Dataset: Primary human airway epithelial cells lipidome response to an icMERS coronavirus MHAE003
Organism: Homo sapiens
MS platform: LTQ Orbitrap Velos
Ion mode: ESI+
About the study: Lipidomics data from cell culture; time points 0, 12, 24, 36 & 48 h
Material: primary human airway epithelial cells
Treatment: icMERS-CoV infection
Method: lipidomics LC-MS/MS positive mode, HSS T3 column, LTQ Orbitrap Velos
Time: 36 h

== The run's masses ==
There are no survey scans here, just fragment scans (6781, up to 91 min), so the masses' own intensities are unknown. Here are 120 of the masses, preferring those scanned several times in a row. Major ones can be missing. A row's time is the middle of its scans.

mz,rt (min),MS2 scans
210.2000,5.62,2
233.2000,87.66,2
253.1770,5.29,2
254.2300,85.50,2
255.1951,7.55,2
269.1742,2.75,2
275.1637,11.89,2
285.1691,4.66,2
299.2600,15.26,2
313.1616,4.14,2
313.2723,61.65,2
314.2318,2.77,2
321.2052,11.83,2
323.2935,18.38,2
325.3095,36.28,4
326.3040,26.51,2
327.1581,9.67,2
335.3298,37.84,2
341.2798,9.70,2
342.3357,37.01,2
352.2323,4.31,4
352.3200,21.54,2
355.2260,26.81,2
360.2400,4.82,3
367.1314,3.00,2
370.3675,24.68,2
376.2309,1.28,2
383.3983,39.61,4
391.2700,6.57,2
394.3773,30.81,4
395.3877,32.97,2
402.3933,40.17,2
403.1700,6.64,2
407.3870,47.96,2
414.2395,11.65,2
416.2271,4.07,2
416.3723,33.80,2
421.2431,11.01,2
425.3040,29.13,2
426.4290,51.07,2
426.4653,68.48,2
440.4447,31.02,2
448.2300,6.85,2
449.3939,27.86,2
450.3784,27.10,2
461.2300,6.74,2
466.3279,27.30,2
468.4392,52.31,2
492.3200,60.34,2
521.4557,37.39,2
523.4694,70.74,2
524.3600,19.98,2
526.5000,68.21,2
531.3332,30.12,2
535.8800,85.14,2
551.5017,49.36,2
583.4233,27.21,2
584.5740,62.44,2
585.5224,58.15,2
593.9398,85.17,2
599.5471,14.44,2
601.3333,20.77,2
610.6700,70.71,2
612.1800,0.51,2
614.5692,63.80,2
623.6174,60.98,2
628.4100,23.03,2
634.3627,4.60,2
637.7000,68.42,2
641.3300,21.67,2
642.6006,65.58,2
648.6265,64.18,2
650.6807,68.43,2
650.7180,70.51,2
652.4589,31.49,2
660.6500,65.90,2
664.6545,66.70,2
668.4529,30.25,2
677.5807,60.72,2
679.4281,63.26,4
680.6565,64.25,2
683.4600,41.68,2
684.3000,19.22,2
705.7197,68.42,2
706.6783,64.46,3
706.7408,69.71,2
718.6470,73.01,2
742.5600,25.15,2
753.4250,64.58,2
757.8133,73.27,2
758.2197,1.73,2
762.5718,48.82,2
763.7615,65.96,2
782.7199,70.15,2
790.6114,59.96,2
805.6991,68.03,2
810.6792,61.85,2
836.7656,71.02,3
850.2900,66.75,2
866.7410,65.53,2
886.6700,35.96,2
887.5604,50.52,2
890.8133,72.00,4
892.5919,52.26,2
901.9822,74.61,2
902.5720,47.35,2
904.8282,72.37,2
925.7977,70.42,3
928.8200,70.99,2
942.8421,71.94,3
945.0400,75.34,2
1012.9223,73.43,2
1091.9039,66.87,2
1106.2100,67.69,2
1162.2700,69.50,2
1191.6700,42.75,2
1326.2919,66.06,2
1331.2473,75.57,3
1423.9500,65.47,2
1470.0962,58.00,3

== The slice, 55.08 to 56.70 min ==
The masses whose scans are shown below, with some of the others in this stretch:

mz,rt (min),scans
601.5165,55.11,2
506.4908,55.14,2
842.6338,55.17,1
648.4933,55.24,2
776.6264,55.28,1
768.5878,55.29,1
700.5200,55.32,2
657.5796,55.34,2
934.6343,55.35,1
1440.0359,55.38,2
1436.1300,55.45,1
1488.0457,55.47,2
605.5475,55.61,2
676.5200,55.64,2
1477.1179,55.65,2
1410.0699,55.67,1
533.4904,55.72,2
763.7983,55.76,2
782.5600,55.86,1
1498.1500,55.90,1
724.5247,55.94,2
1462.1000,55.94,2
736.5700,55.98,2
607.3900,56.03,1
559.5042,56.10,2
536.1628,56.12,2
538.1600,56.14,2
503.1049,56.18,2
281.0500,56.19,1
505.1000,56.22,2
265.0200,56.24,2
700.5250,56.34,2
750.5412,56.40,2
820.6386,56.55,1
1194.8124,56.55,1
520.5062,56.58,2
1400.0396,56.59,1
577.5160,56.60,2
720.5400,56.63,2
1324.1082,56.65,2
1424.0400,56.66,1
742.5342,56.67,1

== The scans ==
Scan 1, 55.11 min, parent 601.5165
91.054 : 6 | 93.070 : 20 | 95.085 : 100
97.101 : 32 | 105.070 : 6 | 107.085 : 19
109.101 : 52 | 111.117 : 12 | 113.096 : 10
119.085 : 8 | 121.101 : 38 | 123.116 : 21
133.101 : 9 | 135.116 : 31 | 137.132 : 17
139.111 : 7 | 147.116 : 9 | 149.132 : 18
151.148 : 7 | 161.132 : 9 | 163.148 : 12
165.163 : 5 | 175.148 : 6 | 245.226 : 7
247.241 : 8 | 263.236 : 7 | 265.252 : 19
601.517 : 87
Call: C39H69O4+; most likely C39H70O5 as [M+H-H2O]+. No structure assigned. Estimated probability 0.92. Class: Glycerolipids.
Peaks:
- 601.517: precursor
- 265.252: C18H33O+
- 263.236: C18H31O+
- 247.241: C18H31+
- 245.226: C18H29+
- 175.148: C13H19+
- 165.163: C12H21+
- 163.148: C12H19+
- 161.132: C12H17+
- 151.148: C11H19+
- 149.132: C11H17+
- 147.116: C11H15+
- 139.111: C9H15O+
- 137.132: C10H17+
- 135.116: C10H15+
- 133.101: C10H13+
- 123.116: C9H15+
- 121.101: C9H13+
- 119.085: C9H11+
- 113.096: C7H13O+
- 111.117: C8H15+
- 109.101: C8H13+
- 107.085: C8H11+
- 105.070: C8H9+
- 97.101: C7H13+
- 95.085: C7H11+
- 93.070: C7H9+
- 91.054: C7H7+

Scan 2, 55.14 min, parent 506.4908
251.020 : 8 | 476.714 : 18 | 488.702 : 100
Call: The ion is C33H64NO2+. A better scan would help confirm this. Much of the strong signal is not assigned to this ion.

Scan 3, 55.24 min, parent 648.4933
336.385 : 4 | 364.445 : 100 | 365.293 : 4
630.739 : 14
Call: The ion is C35H71NO7P+. A better scan would help confirm this.

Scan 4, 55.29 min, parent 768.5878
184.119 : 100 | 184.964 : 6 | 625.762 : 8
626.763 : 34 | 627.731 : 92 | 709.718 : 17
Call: Ion formula probably C44H83NO7P+. A better scan would help confirm this. Much of the strong signal is not assigned to this ion.

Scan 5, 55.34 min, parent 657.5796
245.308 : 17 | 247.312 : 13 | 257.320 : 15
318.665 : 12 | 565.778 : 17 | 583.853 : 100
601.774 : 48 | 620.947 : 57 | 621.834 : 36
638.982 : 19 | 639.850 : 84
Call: The ion is C43H77O4+. A better scan would help confirm this.

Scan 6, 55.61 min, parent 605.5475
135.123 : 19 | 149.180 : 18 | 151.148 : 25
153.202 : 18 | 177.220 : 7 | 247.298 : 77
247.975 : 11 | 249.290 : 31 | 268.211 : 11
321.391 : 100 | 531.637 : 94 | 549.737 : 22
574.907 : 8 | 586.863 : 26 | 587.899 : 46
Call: The ion is C39H73O4+. A better scan would help confirm this.

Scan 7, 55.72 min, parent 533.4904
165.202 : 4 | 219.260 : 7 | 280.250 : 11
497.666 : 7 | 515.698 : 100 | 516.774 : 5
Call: The ion is C35H65O3+. A better scan would help confirm this. Much of the strong signal is not assigned to this ion.

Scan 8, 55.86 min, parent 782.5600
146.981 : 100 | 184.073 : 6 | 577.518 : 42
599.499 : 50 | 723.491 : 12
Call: Lipid PC 34:1 (C42H82NO8P, [M+Na]+); chains and positions are not fixed. Estimated probability 0.97.
Peaks:
- 723.491: C39H73NaO8P+ loss of C3H9N
- 146.981: C2H5NaO4P+

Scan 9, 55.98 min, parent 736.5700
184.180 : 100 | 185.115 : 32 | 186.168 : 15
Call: Ion formula probably C43H78NO8+. A better scan would help confirm this. Much of the strong signal is not assigned to this ion.

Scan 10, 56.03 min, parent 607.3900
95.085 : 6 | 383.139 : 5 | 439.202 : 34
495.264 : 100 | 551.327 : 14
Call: C38H56O4P+; most likely C38H55O4P as [M+H]+. No structure assigned. Estimated probability 0.87. Class: Organic phosphoric acids and derivatives.
Peaks:
- 551.327: C34H48O4P+ loss of C4H8
- 495.264: C30H40O4P+ loss of C8H16
- 439.202: C26H32O4P+ loss of C12H24
- 383.139: C22H24O4P+
- 95.085: C7H11+
Possible structures for C38H55O4P [M+H]+ (probability):
- CC(C)(C)c1ccc(OP(=O)(Oc2ccc(C(C)(C)C)cc2C(C)(C)C)Oc2ccc(C(C)(C)C)cc2C(C)(C)C)cc1 (in silico) 0.16
- (2-tert-butylphenyl) bis(2,4-ditert-butylphenyl) phosphate, CC(C)(C)c1ccc(OP(=O)(Oc2ccccc2C(C)(C)C)Oc2ccc(C(C)(C)C)cc2C(C)(C)C)c(C(C)(C)C)c1 0.04
- other 0.80

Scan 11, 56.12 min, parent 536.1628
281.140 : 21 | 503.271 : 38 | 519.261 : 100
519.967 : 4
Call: Reads as siloxane background ion. A better scan would help confirm this. Estimated probability 0.93.

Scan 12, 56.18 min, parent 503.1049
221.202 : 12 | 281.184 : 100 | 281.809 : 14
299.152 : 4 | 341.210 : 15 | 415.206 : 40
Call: Reads as siloxane background ion. A better scan would help confirm this. Estimated probability 0.93.

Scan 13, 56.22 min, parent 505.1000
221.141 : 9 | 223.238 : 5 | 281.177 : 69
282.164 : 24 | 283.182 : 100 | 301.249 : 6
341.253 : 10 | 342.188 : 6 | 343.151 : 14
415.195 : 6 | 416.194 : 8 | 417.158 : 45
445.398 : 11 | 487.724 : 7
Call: Reads as siloxane background ion. A better scan would help confirm this. Estimated probability 0.93.

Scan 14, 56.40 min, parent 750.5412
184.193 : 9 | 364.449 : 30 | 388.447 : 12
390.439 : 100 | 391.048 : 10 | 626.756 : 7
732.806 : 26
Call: Ion formula probably C43H77NO7P+. Much of the strong signal is not assigned to this ion.

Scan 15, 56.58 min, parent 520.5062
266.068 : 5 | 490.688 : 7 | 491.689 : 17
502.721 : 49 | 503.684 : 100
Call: The ion is C34H66NO2+. A better scan would help confirm this. Much of the strong signal is not assigned to this ion.

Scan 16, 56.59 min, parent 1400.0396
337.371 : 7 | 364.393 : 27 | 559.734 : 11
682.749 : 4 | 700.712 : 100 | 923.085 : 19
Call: The ion is C78H149N2O14P2+. This ion alone may not settle the call. Much of the strong signal is not assigned to this ion.

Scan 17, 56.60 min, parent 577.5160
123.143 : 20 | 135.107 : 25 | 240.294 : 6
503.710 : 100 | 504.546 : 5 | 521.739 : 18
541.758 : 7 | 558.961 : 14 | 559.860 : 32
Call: The ion is C37H69O4+. A better scan would help confirm this.

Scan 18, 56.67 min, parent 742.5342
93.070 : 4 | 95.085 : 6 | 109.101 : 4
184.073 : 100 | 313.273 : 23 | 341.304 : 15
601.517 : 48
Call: The ion is C41H77NO8P+. Estimated probability 1.00. Class: Glycerophospholipids.
Peaks:
- 601.517: C39H69O4+ loss of C2H8NO4P
- 341.304: C21H41O3+
- 313.273: C19H37O3+
- 184.073: C5H15NO4P+
- 109.101: C8H13+
- 95.085: C7H11+
- 93.070: C7H9+

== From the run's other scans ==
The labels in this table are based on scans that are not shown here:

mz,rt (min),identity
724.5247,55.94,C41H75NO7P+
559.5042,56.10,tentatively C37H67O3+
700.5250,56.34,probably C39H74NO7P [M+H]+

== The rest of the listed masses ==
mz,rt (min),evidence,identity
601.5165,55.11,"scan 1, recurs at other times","probably C39H70O5 [M+H-H2O]+ (perhaps background, or a peak's tail)"
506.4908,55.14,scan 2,probably C33H64NO2+ (the spectrum may be mixed)
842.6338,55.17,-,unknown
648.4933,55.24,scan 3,probably C35H71NO7P+
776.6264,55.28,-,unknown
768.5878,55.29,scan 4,tentatively C44H83NO7P+ (the spectrum may be mixed)
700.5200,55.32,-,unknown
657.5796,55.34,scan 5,probably C43H77O4+
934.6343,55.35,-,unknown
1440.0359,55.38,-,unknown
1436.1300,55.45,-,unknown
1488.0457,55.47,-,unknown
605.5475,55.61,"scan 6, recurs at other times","probably C39H73O4+ (perhaps background, or a peak's tail)"
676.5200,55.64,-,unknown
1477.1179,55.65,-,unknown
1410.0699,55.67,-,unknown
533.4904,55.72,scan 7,probably C35H65O3+ (the spectrum may be mixed)
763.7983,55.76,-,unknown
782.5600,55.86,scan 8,"PC 34:1, C42H82NO8P [M+Na]+"
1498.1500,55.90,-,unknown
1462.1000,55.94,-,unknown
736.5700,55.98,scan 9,tentatively C43H78NO8+ (the spectrum may be mixed)
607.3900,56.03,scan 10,probably C38H55O4P [M+H]+
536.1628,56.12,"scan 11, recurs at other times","probably a siloxane background ion (perhaps background, or a peak's tail)"
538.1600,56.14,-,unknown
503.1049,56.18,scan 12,probably a siloxane background ion
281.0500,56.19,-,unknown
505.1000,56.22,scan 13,probably a siloxane background ion
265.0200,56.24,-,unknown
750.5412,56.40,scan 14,tentatively C43H77NO7P+ (the spectrum may be mixed)
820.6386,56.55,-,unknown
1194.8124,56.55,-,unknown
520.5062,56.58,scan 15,probably C34H66NO2+ (the spectrum may be mixed)
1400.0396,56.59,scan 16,probably C78H149N2O14P2+ (the spectrum may be mixed)
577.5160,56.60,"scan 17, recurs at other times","probably C37H69O4+ (perhaps background, or a peak's tail)"
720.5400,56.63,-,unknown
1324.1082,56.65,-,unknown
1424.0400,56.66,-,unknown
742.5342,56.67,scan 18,C41H77NO8P+